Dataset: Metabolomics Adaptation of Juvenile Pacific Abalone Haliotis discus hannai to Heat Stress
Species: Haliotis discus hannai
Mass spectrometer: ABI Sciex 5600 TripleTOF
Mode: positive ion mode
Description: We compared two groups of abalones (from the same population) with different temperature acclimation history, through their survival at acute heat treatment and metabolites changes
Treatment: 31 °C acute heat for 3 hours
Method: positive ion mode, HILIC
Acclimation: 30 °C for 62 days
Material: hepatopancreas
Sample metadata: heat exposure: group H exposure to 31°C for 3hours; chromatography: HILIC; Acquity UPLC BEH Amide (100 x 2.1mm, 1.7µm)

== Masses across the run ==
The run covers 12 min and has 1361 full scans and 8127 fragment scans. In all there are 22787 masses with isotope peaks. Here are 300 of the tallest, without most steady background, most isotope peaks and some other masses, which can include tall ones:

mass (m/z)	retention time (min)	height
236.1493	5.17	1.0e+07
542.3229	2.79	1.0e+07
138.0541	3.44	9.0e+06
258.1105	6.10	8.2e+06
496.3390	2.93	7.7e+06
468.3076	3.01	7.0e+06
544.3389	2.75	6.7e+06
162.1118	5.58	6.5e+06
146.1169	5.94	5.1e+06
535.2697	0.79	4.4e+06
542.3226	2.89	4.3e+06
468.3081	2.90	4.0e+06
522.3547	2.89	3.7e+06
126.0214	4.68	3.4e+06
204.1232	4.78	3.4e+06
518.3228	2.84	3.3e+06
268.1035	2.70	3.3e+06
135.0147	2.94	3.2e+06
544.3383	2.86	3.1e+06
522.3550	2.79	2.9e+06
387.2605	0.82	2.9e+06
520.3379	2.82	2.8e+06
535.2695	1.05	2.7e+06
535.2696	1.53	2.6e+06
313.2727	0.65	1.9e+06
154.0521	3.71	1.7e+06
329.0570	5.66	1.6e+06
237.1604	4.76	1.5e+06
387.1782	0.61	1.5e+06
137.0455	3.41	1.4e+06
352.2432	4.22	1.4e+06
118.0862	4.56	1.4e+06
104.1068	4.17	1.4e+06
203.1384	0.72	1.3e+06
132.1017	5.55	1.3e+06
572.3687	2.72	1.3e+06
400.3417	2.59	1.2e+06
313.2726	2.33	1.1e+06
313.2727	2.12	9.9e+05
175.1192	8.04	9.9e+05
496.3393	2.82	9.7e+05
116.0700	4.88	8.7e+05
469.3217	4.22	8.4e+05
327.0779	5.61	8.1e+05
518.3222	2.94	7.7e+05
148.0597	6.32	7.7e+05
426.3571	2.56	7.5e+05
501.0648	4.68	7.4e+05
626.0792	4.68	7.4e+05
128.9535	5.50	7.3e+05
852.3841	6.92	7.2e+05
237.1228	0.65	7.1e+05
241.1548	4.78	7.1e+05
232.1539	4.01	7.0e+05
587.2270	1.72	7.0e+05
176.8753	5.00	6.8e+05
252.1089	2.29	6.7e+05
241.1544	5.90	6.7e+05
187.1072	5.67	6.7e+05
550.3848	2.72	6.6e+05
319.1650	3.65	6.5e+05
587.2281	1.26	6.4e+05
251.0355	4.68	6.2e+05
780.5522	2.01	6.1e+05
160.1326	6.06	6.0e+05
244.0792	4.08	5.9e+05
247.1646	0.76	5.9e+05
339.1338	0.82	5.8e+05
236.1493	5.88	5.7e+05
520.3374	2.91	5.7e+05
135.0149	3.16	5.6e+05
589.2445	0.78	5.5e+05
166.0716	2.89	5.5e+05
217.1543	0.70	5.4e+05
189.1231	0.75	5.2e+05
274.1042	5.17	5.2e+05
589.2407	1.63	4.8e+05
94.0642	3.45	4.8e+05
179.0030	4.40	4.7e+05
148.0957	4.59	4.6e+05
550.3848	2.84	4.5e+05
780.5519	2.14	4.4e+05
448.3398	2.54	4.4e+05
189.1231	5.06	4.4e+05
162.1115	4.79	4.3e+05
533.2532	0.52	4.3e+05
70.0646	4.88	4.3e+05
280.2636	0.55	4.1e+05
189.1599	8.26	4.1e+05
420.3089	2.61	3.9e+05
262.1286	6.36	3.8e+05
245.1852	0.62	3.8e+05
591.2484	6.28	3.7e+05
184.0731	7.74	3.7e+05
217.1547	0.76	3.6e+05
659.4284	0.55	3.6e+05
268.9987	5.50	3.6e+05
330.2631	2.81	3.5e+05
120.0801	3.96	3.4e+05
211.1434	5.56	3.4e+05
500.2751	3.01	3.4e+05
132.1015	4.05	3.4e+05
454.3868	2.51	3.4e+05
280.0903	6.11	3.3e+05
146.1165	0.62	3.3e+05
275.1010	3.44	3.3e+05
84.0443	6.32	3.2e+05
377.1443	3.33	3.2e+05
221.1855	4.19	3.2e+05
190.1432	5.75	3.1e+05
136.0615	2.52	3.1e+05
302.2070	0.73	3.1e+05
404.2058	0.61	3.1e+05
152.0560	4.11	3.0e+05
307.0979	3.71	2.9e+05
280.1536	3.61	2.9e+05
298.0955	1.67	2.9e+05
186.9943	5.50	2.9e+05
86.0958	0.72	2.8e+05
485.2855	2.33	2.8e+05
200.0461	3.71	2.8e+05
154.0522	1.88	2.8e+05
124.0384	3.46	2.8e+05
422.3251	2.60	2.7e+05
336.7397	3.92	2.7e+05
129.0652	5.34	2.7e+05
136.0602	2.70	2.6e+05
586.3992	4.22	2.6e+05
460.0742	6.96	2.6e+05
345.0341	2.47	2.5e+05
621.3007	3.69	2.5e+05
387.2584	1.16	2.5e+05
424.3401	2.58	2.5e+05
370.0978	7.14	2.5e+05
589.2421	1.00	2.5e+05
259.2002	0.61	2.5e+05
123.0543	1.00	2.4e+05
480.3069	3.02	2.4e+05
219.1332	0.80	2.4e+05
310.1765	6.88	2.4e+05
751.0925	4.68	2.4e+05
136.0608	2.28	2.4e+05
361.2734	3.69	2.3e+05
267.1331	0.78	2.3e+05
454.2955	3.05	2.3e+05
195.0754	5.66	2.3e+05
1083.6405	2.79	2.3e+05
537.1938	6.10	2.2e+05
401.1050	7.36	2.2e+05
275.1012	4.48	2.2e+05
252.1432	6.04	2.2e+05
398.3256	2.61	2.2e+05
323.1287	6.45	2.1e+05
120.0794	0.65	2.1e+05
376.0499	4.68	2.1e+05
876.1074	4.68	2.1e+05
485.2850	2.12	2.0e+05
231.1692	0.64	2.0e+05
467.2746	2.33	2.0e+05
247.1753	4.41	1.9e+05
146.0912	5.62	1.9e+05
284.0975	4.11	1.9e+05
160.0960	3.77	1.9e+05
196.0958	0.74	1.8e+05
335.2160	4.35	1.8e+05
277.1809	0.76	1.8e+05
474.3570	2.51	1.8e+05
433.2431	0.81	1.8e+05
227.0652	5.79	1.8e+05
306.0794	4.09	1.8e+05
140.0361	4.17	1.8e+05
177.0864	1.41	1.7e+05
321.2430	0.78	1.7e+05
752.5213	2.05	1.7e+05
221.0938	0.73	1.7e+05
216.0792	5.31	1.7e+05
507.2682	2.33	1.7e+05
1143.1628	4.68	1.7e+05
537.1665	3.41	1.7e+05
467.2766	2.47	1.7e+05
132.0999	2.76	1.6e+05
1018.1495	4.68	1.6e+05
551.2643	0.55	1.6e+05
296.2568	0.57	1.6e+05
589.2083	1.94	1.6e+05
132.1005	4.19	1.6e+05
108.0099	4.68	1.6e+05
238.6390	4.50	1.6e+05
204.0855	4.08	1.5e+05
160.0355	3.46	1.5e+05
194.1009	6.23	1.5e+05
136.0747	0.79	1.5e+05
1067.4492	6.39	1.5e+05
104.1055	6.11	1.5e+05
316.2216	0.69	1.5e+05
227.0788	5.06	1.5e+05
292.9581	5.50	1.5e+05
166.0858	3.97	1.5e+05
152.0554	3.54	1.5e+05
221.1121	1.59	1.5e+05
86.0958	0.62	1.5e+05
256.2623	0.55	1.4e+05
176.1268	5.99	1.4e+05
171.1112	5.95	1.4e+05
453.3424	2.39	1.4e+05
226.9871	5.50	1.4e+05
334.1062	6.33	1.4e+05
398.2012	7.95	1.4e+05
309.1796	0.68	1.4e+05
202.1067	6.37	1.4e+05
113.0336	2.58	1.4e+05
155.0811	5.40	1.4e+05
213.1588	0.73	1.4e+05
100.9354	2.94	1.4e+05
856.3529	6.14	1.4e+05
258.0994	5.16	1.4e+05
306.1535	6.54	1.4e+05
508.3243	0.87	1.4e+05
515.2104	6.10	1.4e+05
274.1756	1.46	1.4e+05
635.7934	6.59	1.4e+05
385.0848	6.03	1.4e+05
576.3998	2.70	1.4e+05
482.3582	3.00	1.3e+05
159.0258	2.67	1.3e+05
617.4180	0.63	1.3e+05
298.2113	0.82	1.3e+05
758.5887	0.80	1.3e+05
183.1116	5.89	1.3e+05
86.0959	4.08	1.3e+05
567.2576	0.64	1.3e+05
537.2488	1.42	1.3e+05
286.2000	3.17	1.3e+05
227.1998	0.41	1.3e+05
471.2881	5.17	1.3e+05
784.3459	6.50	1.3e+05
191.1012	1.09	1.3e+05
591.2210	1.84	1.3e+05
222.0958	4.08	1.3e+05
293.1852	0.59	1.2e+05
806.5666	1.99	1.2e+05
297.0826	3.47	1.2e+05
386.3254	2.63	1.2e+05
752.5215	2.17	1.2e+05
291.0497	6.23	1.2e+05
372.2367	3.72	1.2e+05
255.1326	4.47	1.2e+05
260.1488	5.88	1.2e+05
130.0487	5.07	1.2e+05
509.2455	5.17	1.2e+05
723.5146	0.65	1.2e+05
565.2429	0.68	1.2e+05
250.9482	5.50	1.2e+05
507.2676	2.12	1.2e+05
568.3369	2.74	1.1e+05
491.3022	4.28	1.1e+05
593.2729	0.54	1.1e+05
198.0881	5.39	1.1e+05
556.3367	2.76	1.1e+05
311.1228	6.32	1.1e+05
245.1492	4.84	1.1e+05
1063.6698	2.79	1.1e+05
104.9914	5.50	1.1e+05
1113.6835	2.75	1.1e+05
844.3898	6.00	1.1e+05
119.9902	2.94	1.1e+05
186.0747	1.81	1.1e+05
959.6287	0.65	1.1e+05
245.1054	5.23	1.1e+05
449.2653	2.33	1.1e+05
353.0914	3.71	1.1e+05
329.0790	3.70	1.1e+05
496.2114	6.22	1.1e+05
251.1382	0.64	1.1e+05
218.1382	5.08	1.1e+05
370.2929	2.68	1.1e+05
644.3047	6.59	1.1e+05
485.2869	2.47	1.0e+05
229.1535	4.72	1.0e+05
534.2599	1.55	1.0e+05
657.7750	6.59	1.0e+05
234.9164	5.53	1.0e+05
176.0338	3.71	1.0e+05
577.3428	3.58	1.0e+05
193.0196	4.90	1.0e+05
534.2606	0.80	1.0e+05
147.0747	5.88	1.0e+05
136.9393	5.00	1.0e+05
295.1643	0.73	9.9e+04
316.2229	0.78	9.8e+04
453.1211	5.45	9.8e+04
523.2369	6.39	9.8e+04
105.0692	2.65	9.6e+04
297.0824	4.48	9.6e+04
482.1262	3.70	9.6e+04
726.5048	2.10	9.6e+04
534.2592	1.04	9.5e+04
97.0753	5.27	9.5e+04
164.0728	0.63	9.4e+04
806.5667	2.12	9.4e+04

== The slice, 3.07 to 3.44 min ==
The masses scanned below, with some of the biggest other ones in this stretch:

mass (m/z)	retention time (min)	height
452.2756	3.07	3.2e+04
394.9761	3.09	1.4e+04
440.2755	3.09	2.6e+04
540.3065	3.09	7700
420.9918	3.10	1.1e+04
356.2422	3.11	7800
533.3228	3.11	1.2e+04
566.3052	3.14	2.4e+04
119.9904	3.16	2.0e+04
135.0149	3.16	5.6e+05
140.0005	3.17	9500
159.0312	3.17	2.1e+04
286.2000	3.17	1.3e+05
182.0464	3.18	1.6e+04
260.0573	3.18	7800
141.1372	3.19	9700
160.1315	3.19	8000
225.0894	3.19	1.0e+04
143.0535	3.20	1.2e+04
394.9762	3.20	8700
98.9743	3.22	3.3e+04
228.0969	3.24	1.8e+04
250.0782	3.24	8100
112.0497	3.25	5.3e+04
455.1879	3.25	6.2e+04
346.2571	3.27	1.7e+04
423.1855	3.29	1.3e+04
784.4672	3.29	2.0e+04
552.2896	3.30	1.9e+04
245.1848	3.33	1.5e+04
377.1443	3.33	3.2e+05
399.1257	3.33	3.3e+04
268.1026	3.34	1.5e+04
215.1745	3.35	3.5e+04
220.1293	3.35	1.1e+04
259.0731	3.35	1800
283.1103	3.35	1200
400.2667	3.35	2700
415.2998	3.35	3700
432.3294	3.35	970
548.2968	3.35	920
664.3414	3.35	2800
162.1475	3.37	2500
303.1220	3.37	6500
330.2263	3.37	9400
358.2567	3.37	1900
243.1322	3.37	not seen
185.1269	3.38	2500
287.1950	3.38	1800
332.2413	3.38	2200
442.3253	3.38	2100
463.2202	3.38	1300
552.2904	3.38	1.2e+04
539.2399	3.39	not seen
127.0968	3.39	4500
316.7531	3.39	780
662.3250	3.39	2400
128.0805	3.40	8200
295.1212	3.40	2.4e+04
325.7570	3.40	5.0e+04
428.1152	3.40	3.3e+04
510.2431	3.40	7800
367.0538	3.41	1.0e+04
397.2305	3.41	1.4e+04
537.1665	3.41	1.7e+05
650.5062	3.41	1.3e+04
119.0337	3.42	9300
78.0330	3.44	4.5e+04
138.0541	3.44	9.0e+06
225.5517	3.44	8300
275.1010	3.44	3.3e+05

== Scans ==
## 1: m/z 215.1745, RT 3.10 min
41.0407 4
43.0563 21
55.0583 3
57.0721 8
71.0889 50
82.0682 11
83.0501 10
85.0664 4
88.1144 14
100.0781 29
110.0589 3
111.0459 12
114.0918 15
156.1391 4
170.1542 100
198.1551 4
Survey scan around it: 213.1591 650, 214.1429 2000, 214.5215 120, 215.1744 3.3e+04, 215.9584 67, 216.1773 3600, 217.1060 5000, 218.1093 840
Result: [M+H]+ of C11H22N2O2; a weak lead is N'-pentylhexanediamide, CCCCCNC(=O)CCCCC(N)=O or something close to it. Confidence 0.52. Class: Fatty Acyls.
Annotated peaks: m/z 170.1542 C10H20NO+ (loss of CH3NO); m/z 156.1391 C9H18NO+ (loss of C2H5NO); m/z 114.0918 C6H12NO+; m/z 111.0459 C6H7O2+; m/z 100.0781 C5H10NO+; m/z 88.1144 C5H14N+; m/z 85.0664 C5H9O+; m/z 83.0501 C5H7O+
Structure candidates for C11H22N2O2 [M+H]+, most likely first: N'-pentylhexanediamide, CCCCCNC(=O)CCCCC(N)=O: 44%; other: 56%

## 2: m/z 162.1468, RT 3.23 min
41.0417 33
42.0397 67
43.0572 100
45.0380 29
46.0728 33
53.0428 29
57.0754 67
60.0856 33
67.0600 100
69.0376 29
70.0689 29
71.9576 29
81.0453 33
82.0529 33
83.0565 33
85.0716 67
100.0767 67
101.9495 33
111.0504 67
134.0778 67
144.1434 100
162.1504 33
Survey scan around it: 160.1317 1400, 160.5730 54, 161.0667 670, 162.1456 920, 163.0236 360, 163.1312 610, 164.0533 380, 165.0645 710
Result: Ion formula probably C8H20NO2+. This ion alone may not settle the call. Much of the strong signal is not assigned to this ion.

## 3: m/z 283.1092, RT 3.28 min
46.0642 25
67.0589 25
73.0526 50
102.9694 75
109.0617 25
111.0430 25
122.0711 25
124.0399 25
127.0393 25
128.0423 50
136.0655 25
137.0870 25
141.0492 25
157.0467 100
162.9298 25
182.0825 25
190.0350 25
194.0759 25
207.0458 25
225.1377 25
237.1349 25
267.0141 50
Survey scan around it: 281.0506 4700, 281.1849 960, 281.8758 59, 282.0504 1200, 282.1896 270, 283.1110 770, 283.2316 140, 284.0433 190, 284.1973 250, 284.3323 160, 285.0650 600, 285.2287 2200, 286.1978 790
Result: Small ions: 46.0642 C2H8N+.

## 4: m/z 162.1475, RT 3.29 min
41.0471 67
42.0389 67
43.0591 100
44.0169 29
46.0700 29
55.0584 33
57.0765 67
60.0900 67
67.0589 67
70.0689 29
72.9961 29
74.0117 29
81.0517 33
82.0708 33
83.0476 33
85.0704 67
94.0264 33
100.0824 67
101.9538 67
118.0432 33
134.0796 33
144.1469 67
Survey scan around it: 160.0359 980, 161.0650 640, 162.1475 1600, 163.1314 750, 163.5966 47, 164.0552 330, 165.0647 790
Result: Ion formula probably C8H20NO2+. This ion alone may not settle the call. Much of the strong signal is not assigned to this ion.

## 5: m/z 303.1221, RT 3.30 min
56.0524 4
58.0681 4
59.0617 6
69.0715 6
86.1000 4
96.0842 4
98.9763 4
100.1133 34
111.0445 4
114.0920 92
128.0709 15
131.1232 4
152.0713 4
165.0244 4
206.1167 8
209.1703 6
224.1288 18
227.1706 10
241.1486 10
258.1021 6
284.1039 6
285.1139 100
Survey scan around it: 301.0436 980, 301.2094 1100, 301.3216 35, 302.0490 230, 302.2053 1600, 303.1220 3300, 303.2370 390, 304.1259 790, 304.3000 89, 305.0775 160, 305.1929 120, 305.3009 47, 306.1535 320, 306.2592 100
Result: Losses from the precursor: H2O to 285.1139. Small ions: 100.1133 C6H14N+, 69.0715 C5H9+, 59.0617 C2H7N2+.

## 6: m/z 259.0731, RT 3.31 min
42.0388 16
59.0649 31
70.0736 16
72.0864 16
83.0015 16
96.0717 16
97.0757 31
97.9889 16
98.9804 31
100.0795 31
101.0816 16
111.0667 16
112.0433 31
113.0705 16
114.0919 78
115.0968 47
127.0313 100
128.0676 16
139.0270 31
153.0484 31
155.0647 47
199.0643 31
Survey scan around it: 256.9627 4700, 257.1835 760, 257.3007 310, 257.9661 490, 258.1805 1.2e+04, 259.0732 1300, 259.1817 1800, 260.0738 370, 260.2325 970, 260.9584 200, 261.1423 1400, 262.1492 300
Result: Losses from the precursor: C5H8O4 to 127.0313. The spectrum may be mixed.

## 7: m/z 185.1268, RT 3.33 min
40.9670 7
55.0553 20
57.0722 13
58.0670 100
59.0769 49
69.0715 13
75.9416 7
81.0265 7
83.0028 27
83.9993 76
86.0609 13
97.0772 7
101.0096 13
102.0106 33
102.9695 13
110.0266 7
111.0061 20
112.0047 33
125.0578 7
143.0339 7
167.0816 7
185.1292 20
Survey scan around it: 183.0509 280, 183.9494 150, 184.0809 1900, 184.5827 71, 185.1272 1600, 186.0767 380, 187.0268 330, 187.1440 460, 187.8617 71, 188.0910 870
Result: Small ions: 58.0670 C3H8N+.

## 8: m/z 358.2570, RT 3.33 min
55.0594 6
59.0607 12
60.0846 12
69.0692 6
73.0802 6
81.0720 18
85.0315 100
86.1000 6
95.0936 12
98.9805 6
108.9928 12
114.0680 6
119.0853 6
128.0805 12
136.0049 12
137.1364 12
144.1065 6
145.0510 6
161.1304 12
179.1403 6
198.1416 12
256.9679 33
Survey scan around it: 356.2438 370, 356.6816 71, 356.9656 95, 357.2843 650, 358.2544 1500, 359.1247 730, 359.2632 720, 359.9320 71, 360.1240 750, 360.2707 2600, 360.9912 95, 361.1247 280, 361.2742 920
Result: Ion formula probably C19H36NO5+. The call may need more than this one scan. Much of the strong signal is not assigned to this ion.

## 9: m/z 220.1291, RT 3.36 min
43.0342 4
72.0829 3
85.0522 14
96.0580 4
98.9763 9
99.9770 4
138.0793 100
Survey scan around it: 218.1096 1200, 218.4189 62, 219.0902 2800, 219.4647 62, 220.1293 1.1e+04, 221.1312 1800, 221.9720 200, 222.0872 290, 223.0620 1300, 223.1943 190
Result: C9H14N7+; most likely C9H13N7 as [M+H]+. No structure assigned. Confidence 0.71. Class: Azoles.
Annotated peaks: m/z 138.0793 C5H8N5+ (loss of C4H6N2)
Structure candidates for C9H13N7 [M+H]+, most likely first: Cc1nccn1CCc1nc(N)nc(N)n1: 39%; other: 61%

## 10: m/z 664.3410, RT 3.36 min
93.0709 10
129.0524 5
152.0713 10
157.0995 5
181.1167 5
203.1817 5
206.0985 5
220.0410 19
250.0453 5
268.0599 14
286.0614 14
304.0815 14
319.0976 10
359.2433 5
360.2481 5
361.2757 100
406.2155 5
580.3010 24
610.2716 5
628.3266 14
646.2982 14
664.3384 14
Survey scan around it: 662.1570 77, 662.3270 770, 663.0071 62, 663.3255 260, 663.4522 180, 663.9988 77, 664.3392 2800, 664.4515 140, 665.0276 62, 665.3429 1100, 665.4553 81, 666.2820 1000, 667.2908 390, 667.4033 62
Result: Losses from the precursor: 2 H2O to 628.3266. Small ions: 93.0709 C7H9+.

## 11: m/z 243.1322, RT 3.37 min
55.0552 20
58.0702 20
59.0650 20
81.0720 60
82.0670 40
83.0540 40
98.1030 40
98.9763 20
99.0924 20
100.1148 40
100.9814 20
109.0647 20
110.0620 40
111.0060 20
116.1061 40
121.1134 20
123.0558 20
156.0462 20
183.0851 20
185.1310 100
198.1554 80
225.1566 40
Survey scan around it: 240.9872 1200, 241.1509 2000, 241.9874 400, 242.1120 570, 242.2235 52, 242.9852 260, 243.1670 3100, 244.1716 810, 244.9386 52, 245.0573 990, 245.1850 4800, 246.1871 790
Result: Small ions: 99.0924 C5H11N2+, 55.0552 C4H7+.

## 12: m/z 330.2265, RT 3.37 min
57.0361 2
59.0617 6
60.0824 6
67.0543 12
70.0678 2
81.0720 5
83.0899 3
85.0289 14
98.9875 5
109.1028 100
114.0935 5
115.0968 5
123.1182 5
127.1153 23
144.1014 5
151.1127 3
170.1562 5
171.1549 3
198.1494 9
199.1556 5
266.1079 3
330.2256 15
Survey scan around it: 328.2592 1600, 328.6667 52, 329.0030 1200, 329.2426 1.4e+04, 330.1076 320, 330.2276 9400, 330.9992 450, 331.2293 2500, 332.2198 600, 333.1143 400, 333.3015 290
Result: Composition C17H32NO5+; not identified further. Confidence 1.00.
Annotated peaks: m/z 198.1494 C11H20NO2+; m/z 170.1562 C10H20NO+; m/z 123.1182 C9H15+; m/z 114.0935 C6H12NO+; m/z 109.1028 C8H13+; m/z 85.0289 C4H5O2+; m/z 81.0720 C6H9+; m/z 67.0543 C5H7+; m/z 60.0824 C3H10N+

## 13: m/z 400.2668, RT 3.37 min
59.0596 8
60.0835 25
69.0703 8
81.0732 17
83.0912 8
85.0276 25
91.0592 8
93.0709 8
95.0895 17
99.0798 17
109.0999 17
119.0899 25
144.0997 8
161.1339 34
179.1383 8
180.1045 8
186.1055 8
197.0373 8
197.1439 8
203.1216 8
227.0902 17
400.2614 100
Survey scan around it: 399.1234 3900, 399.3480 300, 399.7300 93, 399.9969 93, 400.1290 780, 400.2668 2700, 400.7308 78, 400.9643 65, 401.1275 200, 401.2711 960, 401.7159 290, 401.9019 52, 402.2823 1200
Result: Small ions: 161.1339 C12H17+, 93.0709 C7H9+, 69.0703 C5H9+, 59.0596 C2H7N2+.

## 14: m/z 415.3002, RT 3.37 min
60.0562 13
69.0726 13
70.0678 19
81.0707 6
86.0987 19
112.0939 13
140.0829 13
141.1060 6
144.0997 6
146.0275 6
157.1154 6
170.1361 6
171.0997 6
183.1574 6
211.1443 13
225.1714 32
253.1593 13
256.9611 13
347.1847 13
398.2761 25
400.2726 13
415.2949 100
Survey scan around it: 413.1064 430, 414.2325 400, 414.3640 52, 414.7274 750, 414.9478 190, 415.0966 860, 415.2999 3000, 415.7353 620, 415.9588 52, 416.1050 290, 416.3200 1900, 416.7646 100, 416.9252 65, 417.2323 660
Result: Losses from the precursor: NH3 to 398.2761. Small ions: 86.0987 C5H12N+, 81.0707 C6H9+.

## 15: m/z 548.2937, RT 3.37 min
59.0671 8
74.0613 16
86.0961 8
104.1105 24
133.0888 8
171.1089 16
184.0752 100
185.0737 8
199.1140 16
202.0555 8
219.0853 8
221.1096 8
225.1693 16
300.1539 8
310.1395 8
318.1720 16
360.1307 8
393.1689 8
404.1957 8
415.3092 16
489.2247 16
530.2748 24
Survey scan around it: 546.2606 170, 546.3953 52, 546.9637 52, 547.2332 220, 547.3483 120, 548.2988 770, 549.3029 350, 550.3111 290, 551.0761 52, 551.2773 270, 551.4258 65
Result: Losses from the precursor: C3H9N to 489.2247. Small ions: 86.0961 C5H12N+, 74.0613 C3H8NO+.

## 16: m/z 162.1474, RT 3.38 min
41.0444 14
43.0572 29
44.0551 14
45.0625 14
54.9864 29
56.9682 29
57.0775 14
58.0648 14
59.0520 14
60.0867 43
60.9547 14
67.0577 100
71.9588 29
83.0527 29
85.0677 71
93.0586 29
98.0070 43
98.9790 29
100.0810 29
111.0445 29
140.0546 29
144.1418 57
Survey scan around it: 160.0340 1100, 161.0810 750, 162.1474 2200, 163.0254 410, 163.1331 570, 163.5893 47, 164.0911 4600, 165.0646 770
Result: Ion formula probably C8H20NO2+. This ion alone may not settle the call. Much of the strong signal is not assigned to this ion.

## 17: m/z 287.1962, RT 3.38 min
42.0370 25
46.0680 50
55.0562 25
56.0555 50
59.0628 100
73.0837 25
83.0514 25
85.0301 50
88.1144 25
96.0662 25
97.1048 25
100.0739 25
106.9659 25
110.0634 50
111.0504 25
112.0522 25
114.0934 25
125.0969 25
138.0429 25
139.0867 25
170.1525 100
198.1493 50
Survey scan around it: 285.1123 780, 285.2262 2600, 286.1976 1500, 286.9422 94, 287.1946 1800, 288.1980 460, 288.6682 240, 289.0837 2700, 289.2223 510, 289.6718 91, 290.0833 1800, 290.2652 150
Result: Small ions: 114.0934 C6H12NO+, 85.0301 C4H5O2+, 83.0514 C5H7O+, 55.0562 C4H7+.

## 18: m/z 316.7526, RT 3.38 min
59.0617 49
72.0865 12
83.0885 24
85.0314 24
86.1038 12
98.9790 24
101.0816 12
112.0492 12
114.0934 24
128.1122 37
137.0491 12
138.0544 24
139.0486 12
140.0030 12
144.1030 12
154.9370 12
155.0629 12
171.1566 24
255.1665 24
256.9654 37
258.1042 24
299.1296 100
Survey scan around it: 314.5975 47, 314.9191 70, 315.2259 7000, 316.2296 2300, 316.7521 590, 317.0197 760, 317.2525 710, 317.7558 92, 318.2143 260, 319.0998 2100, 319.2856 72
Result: Small ions: 114.0934 C6H12NO+, 101.0816 C3H9N4+, 59.0617 C2H7N2+. The spectrum may be mixed.

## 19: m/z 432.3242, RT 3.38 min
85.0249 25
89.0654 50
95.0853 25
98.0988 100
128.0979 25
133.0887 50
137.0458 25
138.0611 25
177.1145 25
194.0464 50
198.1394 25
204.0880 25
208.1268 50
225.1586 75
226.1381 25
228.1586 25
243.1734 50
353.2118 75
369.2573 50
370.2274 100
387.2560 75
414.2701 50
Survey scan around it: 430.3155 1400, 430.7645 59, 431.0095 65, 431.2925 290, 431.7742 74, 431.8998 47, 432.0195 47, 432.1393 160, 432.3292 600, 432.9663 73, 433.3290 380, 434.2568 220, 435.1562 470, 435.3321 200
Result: Small ions: 98.0988 C6H12N+.

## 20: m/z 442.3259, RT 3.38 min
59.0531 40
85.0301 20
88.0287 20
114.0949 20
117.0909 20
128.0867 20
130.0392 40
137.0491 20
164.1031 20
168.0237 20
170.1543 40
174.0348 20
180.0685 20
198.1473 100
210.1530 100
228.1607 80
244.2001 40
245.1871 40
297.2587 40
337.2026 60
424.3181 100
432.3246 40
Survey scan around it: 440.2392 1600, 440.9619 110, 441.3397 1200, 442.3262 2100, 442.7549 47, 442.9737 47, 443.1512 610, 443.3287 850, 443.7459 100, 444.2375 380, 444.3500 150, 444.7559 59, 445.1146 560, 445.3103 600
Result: Losses from the precursor: H2O to 424.3181. Small ions: 85.0301 C4H5O2+.

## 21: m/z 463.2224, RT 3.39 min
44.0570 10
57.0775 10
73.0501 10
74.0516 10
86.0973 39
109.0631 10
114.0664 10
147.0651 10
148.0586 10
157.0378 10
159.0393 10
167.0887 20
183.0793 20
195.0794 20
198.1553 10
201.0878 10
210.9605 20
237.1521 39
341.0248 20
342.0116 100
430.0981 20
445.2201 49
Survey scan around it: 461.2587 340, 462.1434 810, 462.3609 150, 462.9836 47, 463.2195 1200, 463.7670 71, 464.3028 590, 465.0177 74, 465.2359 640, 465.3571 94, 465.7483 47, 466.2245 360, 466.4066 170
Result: Losses from the precursor: H2O to 445.2201. Small ions: 86.0973 C5H12N+.

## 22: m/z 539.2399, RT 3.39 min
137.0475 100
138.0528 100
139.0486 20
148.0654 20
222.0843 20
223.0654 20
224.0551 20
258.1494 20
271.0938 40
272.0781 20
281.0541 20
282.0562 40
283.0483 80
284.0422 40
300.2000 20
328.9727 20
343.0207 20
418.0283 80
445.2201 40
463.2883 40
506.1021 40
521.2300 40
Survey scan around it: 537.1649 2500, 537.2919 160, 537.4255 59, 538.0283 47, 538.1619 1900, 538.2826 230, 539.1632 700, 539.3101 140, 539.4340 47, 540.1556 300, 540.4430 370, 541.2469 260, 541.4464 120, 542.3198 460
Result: Formula candidates: C26H39N2O8S+, score 0.10.

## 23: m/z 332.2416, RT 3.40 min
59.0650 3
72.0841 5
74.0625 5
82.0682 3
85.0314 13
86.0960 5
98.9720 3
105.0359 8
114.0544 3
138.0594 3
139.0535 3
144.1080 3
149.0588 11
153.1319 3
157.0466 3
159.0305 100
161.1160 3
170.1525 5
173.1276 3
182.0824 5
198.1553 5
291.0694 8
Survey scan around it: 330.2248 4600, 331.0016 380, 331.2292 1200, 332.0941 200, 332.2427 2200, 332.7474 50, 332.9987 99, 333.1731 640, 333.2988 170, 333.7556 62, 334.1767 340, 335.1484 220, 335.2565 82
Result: Ion formula probably C17H34NO5+. The call may need more than this one scan. Confidence 0.69.
Annotated peaks: m/z 182.0824 C9H12NO3+; m/z 159.0305 C6H7O5+; m/z 105.0359 C7H5O+

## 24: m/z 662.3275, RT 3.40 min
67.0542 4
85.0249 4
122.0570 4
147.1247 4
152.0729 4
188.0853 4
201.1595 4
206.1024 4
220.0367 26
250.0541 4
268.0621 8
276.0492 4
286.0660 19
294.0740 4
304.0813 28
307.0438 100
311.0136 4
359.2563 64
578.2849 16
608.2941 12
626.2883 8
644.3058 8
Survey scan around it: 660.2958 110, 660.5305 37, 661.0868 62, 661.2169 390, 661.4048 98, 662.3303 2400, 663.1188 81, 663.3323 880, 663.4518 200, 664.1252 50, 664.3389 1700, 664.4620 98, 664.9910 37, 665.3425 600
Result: Formula candidates: C36H49NNaO9+, score 0.08.

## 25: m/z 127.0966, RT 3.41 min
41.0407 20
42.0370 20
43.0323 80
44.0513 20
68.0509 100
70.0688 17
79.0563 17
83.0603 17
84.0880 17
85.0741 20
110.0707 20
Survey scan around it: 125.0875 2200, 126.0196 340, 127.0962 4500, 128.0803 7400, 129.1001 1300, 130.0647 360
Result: Losses from the precursor: NH3 to 110.0707. Small ions: 44.0513 C2H6N+.

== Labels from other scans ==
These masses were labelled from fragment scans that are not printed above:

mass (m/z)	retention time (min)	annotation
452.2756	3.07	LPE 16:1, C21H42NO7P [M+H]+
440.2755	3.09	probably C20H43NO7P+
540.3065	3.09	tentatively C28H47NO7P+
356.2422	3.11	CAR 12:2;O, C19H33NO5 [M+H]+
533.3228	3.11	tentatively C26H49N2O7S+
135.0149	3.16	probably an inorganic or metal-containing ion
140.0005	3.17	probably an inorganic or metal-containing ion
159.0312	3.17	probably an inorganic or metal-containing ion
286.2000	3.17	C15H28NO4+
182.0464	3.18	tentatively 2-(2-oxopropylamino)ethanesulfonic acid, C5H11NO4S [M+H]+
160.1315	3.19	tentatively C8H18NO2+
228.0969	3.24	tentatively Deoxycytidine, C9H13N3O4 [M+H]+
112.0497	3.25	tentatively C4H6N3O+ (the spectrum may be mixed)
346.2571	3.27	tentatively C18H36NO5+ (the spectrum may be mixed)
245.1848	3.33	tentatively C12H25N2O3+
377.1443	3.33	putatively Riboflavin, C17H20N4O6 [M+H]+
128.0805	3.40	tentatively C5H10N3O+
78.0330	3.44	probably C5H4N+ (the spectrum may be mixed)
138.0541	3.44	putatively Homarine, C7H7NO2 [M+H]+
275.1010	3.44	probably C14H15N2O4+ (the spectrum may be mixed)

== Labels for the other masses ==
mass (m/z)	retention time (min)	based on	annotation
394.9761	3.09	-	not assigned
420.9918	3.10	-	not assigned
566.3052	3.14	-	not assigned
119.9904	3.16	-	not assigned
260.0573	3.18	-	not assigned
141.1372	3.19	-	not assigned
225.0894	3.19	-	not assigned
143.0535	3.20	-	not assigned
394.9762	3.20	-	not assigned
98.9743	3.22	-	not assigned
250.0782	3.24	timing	probably [M+Na]+ of the molecule that gives 228.0969 (tentatively Deoxycytidine)
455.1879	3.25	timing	probably [2M+H]+ of the molecule that gives 228.0969 (tentatively Deoxycytidine)
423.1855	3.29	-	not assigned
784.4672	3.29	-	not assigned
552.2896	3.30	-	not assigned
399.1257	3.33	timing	probably [M+Na]+ of the molecule that gives 377.1443 (putatively Riboflavin)
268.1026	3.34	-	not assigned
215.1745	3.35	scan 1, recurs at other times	tentatively N'-pentylhexanediamide or an isomer, C11H22N2O2 [M+H]+ (perhaps background, or a peak's tail)
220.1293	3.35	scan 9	probably C9H13N7 [M+H]+
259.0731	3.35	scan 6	not assigned
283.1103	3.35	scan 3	not assigned
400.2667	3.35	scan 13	not assigned
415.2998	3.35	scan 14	not assigned
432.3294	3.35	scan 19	not assigned
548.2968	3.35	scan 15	not assigned
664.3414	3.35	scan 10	not assigned
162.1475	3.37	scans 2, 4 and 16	tentatively C8H20NO2+ (the spectrum may be mixed)
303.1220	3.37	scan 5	not assigned
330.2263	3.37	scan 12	C17H32NO5+
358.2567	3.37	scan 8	tentatively C19H36NO5+ (the spectrum may be mixed)
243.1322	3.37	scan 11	not assigned
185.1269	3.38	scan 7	not assigned
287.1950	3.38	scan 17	not assigned
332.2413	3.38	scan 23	tentatively C17H34NO5+
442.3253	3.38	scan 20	not assigned
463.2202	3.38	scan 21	not assigned
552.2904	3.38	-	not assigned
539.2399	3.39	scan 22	not assigned
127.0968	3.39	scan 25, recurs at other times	not assigned (perhaps background, or a peak's tail)
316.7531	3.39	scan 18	not assigned
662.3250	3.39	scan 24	not assigned
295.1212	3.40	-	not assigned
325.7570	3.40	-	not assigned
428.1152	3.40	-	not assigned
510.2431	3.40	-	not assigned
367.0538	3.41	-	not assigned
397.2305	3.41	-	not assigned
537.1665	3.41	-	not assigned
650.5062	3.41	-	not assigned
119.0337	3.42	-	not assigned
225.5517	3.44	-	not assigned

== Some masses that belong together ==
- At 3.24 min, 3 masses probably come from one molecule, tentatively Deoxycytidine (C9H13N3O4): 228.0969 [M+H]+, 250.0782 [M+Na]+ and 455.1879 [2M+H]+.
- At 3.33 min, 2 masses probably come from one molecule, putatively Riboflavin (C17H20N4O6): 377.1443 [M+H]+ and 399.1257 [M+Na]+.